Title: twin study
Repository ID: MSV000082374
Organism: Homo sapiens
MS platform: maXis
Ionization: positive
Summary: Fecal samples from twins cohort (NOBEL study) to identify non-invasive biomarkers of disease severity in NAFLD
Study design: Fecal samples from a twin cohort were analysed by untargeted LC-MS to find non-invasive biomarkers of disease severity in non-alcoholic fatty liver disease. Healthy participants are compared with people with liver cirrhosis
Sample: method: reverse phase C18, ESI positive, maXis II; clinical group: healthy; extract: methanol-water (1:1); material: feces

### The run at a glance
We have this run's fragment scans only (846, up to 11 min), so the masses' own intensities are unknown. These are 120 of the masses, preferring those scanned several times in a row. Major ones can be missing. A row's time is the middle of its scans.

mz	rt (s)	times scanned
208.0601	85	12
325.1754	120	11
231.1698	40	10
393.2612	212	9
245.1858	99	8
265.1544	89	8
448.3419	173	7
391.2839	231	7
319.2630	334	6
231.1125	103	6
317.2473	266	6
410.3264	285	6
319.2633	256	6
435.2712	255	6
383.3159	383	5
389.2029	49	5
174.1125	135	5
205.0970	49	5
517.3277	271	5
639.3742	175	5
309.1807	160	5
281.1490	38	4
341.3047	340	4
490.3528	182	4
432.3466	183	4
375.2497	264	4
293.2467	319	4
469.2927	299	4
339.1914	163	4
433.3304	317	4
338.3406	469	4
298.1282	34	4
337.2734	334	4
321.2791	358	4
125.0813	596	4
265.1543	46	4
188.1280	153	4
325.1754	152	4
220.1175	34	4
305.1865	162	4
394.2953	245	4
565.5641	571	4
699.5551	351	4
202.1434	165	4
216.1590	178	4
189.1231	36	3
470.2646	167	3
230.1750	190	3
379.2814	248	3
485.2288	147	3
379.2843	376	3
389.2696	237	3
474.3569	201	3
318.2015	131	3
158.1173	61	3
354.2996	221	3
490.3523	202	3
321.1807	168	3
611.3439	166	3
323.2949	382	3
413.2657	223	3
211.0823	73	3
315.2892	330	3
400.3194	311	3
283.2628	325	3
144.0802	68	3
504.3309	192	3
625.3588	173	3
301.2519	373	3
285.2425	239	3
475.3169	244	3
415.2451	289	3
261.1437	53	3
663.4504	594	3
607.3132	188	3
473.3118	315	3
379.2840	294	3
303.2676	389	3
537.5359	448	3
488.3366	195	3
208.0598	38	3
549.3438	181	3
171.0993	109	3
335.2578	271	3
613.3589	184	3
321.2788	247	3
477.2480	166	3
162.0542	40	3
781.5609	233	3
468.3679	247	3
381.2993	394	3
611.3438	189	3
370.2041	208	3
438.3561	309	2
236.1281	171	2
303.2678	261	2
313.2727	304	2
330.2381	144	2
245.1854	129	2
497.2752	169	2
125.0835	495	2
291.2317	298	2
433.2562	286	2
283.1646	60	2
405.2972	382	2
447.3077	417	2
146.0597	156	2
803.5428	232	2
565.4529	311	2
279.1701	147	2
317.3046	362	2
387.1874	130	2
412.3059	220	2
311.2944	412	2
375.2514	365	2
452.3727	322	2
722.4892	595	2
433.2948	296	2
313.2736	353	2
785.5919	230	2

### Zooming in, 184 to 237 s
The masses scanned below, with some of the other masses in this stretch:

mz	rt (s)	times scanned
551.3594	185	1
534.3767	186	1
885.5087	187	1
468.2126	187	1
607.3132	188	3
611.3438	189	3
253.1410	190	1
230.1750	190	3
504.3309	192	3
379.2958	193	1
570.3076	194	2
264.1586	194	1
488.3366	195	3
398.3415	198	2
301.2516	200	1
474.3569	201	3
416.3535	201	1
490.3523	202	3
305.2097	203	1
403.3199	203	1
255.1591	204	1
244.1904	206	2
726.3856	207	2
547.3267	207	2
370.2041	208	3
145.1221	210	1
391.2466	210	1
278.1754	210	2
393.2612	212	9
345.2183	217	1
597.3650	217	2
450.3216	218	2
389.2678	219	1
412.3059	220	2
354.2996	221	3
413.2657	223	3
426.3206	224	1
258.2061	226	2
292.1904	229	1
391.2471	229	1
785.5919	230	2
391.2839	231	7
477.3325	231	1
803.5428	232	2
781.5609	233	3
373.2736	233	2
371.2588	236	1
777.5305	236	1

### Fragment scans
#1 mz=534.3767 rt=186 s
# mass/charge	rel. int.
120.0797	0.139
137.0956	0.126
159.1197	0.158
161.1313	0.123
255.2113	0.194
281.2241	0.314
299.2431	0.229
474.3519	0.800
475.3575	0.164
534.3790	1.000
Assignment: Ion formula probably C31H52NO6+. This scan alone may not settle the call.

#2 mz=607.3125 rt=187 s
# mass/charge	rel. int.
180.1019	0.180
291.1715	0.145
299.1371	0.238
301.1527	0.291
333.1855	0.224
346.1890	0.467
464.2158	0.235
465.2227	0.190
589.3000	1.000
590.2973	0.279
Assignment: Ion formula probably C33H43N4O7+. Confidence 0.84. Class: Tetrapyrroles and derivatives. This scan alone may not settle the call.
Peak assignments:
  180.1019 C10H14NO2+
  299.1371 C17H19N2O3+
  301.1527 C17H21N2O3+
  333.1855 C23H25O2+
  346.1890 C22H24N3O+
  464.2158 C26H30N3O5+
  465.2227 C28H33O6+
  589.3000 C33H41N4O6+ (H2O lost)

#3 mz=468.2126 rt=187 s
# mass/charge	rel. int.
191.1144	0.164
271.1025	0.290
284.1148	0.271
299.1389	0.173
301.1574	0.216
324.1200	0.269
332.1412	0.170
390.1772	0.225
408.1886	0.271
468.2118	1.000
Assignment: Ion formula probably C25H30N3O6+. This scan alone may not settle the call. Confidence 0.77.
Peak assignments:
  271.1025 C12H17NO6+•
  284.1148 C16H16N2O3+•
  299.1389 C17H19N2O3+
  301.1574 C22H21O+
  332.1412 C22H20O3+•
  408.1886 C23H26N3O4+ (C2H4O2 lost)
  468.2118 precursor

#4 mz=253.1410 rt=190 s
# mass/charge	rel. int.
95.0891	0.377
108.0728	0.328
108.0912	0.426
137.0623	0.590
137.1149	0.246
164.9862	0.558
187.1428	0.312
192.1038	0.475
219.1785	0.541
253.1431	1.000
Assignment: Ion formula probably C14H21O4+. This scan alone may not settle the call.

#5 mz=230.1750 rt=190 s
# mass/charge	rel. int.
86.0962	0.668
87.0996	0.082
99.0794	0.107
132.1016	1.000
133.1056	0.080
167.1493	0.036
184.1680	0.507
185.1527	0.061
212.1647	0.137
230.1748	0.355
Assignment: Likely formula C12H23NO3 ([M+H]+, ion C12H24NO3+). Confidence 0.97. Class: Carboxylic acids and derivatives.
Peak assignments:
  86.0962 C5H12N+
  99.0794 C6H11O+
  132.1016 C6H14NO2+ (C6H10O lost)
  184.1680 C11H22NO+ (CH2O2 lost)
  185.1527 C11H21O2+ (CH3NO lost)
  212.1647 C12H22NO2+ (H2O lost)
  230.1748 precursor

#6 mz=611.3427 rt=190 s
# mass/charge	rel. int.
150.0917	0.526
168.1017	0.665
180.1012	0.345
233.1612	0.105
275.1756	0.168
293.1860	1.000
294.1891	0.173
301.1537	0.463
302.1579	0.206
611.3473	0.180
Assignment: Likely formula C33H46N4O7 ([M+H]+, ion C33H47N4O7+). This scan alone may not settle the call. Confidence 0.79.
Peak assignments:
  150.0917 C9H12NO+
  168.1017 C9H14NO2+
  180.1012 C10H14NO2+
  275.1756 C16H23N2O2+
  293.1860 C16H25N2O3+
  301.1537 C17H21N2O3+
  611.3473 precursor

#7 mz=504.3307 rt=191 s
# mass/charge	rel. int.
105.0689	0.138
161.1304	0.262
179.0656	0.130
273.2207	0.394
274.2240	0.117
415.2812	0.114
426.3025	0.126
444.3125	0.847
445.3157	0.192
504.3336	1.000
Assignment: Likely formula C29H45NO6 ([M+H]+, ion C29H46NO6+). Confidence 0.92. Class: Steroids and steroid derivatives.
Chance of each structure for C29H45NO6 [M+H]+:
  CC(=O)OC1CC(C(=O)O)CNC12OC1CC3C4CCC5CC(O)CCC5(C)C4CCC3(C)C1C2C (in silico) (0.11)
  something else (0.89)
Peak assignments:
  105.0689 C8H9+
  273.2207 C19H29O+
  415.2812 C26H39O4+ (C3H7NO2 lost)
  444.3125 C27H42NO4+ (C2H4O2 lost)
  504.3336 precursor

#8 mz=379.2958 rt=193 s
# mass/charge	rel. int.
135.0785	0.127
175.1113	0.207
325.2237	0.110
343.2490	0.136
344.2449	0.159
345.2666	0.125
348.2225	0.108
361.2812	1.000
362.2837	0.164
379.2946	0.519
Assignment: Ion formula probably C22H39N2O3+. This scan alone may not settle the call. Confidence 0.77.
Peak assignments:
  175.1113 C12H15O+
  343.2490 C22H33NO2+•
  345.2666 C22H35NO2+•
  361.2812 C22H37N2O2+ (H2O lost)
  379.2946 precursor

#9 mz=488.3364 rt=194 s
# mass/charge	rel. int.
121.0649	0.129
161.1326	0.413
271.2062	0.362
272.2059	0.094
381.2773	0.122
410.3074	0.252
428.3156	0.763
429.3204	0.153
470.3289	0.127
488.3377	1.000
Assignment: Likely formula C29H45NO5 ([M+H]+, ion C29H46NO5+). Confidence 0.94. Class: Steroids and steroid derivatives.
Peak assignments:
  121.0649 C8H9O+
  161.1326 C12H17+
  271.2062 C19H27O+
  381.2773 C26H37O2+
  428.3156 C27H42NO3+ (C2H4O2 lost)
  488.3377 precursor

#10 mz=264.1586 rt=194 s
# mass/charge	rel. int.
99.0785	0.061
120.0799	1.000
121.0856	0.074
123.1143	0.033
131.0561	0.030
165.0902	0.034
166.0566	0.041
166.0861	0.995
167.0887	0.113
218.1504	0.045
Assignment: Level 2: Phe-C6:0 | C15H21NO3 | [M+H]+ | CCCCCC(=O)NC(Cc1ccccc1)C(=O)O.
Peak assignments:
  120.0799 C8H10N+ phenylalanine immonium
  166.0861 C9H12NO2+ (C6H10O lost)

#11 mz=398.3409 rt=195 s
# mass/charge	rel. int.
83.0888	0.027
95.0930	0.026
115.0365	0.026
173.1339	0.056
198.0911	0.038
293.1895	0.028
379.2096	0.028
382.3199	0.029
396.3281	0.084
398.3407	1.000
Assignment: Ion formula probably C27H44NO+.

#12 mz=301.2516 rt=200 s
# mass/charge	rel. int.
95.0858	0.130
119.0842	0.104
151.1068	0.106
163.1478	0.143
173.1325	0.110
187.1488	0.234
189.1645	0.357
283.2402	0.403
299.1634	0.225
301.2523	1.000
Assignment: The ion is C21H33O+.

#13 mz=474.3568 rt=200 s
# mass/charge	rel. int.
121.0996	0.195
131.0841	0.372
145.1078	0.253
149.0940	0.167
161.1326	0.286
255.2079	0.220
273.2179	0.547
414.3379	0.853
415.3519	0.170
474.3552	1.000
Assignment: The ion is C29H48NO4+.

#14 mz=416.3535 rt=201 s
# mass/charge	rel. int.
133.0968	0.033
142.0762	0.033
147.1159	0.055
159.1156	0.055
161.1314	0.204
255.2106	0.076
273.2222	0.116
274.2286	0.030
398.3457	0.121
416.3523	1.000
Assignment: The ion is C27H46NO2+. Confidence 1.00. Class: Steroids and steroid derivatives.
Peak assignments:
  142.0762 C11H10+•
  147.1159 C11H15+
  159.1156 C12H15+
  161.1314 C12H17+
  255.2106 C19H27+
  273.2222 C19H29O+
  274.2286 C19H30O+•
  416.3523 precursor

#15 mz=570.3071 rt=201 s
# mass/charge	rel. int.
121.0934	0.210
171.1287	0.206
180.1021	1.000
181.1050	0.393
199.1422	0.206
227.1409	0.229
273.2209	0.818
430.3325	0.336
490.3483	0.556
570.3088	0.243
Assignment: Neutral losses: SO3 to 490.3483.

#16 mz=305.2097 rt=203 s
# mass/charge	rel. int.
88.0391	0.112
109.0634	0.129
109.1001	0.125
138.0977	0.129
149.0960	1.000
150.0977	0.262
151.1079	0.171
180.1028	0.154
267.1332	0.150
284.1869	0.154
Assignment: Likely formula C19H28O3 ([M+H]+, ion C19H29O3+). Confidence 0.71.
Peak assignments:
  109.0634 C7H9O+
  109.1001 C8H13+
  149.0960 C10H13O+

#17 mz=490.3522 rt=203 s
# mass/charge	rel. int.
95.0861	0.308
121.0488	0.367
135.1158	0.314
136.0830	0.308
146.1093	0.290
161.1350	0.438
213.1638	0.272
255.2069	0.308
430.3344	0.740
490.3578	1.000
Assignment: Small ions: 135.1158 C10H15+, 95.0861 C7H11+.

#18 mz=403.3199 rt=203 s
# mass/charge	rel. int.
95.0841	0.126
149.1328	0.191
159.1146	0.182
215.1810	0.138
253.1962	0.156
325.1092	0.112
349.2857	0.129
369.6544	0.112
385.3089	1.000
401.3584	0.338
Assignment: The ion is C26H43O3+. Confidence 0.97.
Chance of each structure:
  CC(CCCC(C)(C)O)C1CCC2C(=CC=C3CC(O)CCC3=O)CCCC21C as [M+H]+ (0.08)
  CC(CCCC(C)(C)O)C1CCC2C(C=CC3=CC(O)CC(O)C3)=CCCC21C as [M+H]+ (0.07)
  CC(CC(C)C1CCC2C3C(O)C(C)C4CC(O)CCC4(C)C3CCC12C)C(=O)O as [M+H-H2O]+ (0.03)
  something else (0.82)
Peak assignments:
  95.0841 C7H11+
  149.1328 C11H17+
  349.2857 C26H37+ (3 H2O lost)
  385.3089 C26H41O2+ (H2O lost)

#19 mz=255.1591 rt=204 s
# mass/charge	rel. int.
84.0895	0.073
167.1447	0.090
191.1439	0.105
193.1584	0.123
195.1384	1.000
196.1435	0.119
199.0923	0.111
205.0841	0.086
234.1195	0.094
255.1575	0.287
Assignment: Ion formula probably C14H23O4+. Confidence 0.55.
Chance of each structure for C14H22O4 [M+H]+:
  CC(=O)OC1CCC2CC3(CCC21C)OCCO3 (0.06)
  (6-heptyl-5-oxo-2H-pyran-2-yl) acetate, CCCCCCCC1OC(OC(C)=O)C=CC1=O (0.06)
  something else (0.88)
Peak assignments:
  193.1584 C13H21O+ (CH2O3 lost)
  195.1384 C12H19O2+ (C2H4O2 lost)
  255.1575 precursor

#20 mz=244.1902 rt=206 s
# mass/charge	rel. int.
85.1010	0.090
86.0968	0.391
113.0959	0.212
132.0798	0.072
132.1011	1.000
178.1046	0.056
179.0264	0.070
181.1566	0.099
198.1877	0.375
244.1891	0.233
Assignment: Likely formula C13H25NO3 ([M+H]+, ion C13H26NO3+). Confidence 0.86. Class: Carboxylic acids and derivatives. This scan alone may not settle the call.
Chance of each structure for C13H25NO3 [M+H]+:
  2-(heptanoylamino)hexanoic acid, CCCCCCC(=O)NC(CCCC)C(=O)O (0.17)
  Leu-C7:0, CCCCCCC(=O)NC(CC(C)C)C(=O)O (in silico) (0.07)
  4-methyl-2-(3-methylhexanoylamino)pentanoic acid, CCCC(C)CC(=O)NC(CC(C)C)C(=O)O (0.04)
  2-(3,4-dimethylpentanoylamino)-4-methylpentanoic acid, CC(C)CC(NC(=O)CC(C)C(C)C)C(=O)O (0.03)
  something else (0.69)
Peak assignments:
  85.1010 C6H13+
  86.0968 C5H12N+
  113.0959 C7H13O+
  132.0798 C9H10N+
  132.1011 C6H14NO2+
  244.1891 precursor

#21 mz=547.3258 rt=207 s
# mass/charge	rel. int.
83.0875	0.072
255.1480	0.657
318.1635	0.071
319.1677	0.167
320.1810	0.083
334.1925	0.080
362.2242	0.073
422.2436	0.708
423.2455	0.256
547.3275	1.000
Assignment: Likely formula C32H42N4O4 ([M+H]+, ion C32H43N4O4+). This scan alone may not settle the call. Confidence 0.72.
Peak assignments:
  255.1480 C16H19N2O+
  319.1677 C22H23O2+
  320.1810 C16H24N4O3+•
  362.2242 C25H30O2+•

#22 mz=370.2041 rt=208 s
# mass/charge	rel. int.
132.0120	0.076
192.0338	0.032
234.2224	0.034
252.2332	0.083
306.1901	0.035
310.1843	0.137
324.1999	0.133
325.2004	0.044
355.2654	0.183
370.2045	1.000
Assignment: Ion formula probably C19H32NO4S+. Confidence 0.55.
Peak assignments:
  132.0120 C4H6NO2S+
  234.2224 C16H28N+
  252.2332 C16H30NO+
  310.1843 C17H28NO2S+ (C2H4O2 lost)
  324.1999 C18H30NO2S+ (CH2O2 lost)
  370.2045 precursor

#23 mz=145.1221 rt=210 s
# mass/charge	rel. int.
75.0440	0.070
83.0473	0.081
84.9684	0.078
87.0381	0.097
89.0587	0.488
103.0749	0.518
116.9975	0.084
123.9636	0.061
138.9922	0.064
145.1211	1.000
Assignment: Likely formula C8H16O2 ([M+H]+, ion C8H17O2+). Confidence 0.94. Class: Fatty Acyls.
Chance of each structure for C8H16O2 [M+H]+:
  octanoate, CCCCCCCC(=O)O (0.52)
  Methyl heptanoate, CCCCCCC(=O)OC (0.10)
  6-Methylheptanoic acid, CC(C)CCCCC(=O)O (0.05)
  2-Methylheptanoic acid, CCCCCC(C)C(=O)O (0.05)
  5-Methylheptanoic acid, CCC(C)CCCC(=O)O (0.03)
  something else (0.25)
Peak assignments:
  75.0440 C3H7O2+ (C5H10 lost)
  103.0749 C5H11O2+ (C3H6 lost)
  145.1211 precursor

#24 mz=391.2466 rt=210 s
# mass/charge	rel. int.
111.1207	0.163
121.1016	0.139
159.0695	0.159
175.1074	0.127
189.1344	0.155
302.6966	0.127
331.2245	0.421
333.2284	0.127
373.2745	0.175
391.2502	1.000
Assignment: Neutral losses: C2H4O2 to 331.2245. Small ions: 121.1016 C9H13+.

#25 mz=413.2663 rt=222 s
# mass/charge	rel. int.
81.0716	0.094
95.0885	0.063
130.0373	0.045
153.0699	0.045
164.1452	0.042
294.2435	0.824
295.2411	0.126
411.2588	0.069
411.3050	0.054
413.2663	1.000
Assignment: Ion formula probably C24H38NaO4+. This scan alone may not settle the call.

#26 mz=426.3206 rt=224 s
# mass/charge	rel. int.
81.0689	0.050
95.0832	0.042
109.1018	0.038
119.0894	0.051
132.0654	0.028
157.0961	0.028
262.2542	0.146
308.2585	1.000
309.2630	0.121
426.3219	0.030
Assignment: Likely formula C24H43NO5 ([M+H]+, ion C24H44NO5+). Confidence 0.72.
Peak assignments:
  81.0689 C6H9+
  308.2585 C19H34NO2+
  426.3219 precursor

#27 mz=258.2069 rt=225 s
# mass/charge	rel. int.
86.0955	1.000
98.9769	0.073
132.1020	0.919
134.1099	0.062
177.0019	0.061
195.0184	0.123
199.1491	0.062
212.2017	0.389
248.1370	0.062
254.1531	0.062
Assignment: Ion formula probably C14H28NO3+. This scan alone may not settle the call. Confidence 0.70.
Peak assignments:
  86.0955 C5H12N+
  132.1020 C6H14NO2+

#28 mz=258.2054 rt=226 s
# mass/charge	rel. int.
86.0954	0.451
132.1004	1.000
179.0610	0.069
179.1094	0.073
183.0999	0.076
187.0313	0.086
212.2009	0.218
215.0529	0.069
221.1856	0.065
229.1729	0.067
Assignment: Likely formula C14H27NO3 ([M+H]+, ion C14H28NO3+). Confidence 0.94. Class: Carboxylic acids and derivatives.
Chance of each structure for C14H27NO3 [M+H]+:
  Leu-C8:0, CCCCCCCC(=O)NC(CC(C)C)C(=O)O (0.09)
  3-methyl-2-(octanoylamino)pentanoic acid, CCCCCCCC(=O)NC(C(=O)O)C(C)CC (in silico) (0.04)
  something else (0.87)
Peak assignments:
  86.0954 C5H12N+
  132.1004 C6H14NO2+
  212.2009 C13H26NO+ (CH2O2 lost)

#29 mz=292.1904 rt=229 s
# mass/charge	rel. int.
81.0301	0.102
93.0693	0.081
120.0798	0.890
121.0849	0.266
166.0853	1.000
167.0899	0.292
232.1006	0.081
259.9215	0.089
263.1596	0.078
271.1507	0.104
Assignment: [M+H]+ of C17H25NO3; best candidate, uncertain: Phe-C8:0, CCCCCCCC(=O)NC(Cc1ccccc1)C(=O)O. Confidence 0.67. Class: Carboxylic acids and derivatives. This scan alone may not settle the call.
Chance of each structure for C17H25NO3 [M+H]+:
  Phe-C8:0, CCCCCCCC(=O)NC(Cc1ccccc1)C(=O)O (0.67)
  something else (0.33)
Peak assignments:
  93.0693 C7H9+
  120.0798 C8H10N+
  166.0853 C9H12NO2+

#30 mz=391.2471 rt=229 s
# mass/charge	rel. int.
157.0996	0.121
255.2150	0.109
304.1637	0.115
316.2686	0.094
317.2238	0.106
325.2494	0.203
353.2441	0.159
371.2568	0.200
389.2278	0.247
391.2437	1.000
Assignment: Ion formula probably C23H35O5+.

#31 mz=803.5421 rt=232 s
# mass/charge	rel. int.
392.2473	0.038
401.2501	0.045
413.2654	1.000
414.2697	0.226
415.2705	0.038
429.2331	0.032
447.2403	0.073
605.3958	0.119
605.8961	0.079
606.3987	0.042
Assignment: The ion is C48H76NaO8+. Confidence 1.00.

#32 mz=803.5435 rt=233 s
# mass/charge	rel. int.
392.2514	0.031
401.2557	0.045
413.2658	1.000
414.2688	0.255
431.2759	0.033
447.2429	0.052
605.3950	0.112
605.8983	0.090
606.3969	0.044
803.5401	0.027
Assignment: Ion formula probably C48H76NaO8+. This scan alone may not settle the call. Confidence 0.86.

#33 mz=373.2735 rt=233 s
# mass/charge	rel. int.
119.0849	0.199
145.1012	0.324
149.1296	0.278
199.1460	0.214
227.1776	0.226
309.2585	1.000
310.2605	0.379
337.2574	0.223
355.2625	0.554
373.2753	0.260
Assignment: The ion is C24H37O3+.

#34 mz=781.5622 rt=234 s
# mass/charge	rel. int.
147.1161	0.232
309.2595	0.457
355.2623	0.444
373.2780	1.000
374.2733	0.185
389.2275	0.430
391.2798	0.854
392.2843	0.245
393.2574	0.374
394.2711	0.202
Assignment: Ion formula probably C48H77O8+.

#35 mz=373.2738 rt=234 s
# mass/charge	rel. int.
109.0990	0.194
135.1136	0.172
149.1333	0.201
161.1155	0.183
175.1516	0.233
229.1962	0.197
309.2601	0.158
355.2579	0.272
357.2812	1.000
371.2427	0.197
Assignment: The ion is C24H37O3+. This scan alone may not settle the call.

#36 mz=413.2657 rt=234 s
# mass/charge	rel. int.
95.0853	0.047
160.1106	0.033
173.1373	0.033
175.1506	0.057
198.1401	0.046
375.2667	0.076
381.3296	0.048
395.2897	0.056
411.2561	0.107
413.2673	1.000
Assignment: Ion formula probably C24H38NaO4+. This scan alone may not settle the call.

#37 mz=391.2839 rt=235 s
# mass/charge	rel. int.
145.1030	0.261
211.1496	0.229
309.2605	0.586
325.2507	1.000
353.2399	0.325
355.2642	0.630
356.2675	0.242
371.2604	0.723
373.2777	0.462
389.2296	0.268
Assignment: The ion is C24H39O4+. This scan alone may not settle the call.

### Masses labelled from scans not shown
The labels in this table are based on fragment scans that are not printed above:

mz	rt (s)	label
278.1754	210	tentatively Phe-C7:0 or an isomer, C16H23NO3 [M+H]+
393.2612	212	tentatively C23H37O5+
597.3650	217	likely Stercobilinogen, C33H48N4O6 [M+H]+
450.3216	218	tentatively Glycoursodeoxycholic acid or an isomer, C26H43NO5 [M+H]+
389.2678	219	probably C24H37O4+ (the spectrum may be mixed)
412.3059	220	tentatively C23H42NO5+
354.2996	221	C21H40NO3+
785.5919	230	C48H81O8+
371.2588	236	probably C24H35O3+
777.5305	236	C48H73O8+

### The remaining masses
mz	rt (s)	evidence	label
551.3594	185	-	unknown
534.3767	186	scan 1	tentatively C31H52NO6+
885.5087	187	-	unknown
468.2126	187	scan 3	tentatively C25H30N3O6+
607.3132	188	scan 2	tentatively C33H43N4O7+
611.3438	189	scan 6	probably C33H46N4O7 [M+H]+
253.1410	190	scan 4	tentatively C14H21O4+
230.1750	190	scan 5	probably C12H23NO3 [M+H]+
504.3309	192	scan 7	probably C29H45NO6 [M+H]+
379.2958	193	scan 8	tentatively C22H39N2O3+
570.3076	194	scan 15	unknown
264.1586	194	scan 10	putatively Phe-C6:0, C15H21NO3 [M+H]+
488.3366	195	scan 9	probably C29H45NO5 [M+H]+
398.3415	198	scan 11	tentatively C27H44NO+
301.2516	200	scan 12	probably C21H33O+
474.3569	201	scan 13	probably C29H48NO4+
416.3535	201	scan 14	C27H46NO2+
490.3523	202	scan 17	unknown
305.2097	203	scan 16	probably C19H28O3 [M+H]+
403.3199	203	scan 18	C26H43O3+
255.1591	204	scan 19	tentatively C14H23O4+
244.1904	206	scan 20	probably C13H25NO3 [M+H]+
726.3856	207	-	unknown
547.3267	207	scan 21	probably C32H42N4O4 [M+H]+
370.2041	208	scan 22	tentatively C19H32NO4S+
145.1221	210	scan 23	probably C8H16O2 [M+H]+
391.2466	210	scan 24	unknown
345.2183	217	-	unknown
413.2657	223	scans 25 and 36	tentatively C24H38NaO4+
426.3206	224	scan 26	probably C24H43NO5 [M+H]+
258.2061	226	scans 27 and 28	probably C14H27NO3 [M+H]+
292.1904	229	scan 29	tentatively Phe-C8:0, C17H25NO3 [M+H]+
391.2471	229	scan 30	tentatively C23H35O5+
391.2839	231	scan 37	probably C24H39O4+
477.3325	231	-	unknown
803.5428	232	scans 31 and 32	C48H76NaO8+
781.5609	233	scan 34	tentatively C48H77O8+
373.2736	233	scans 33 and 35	probably C24H37O3+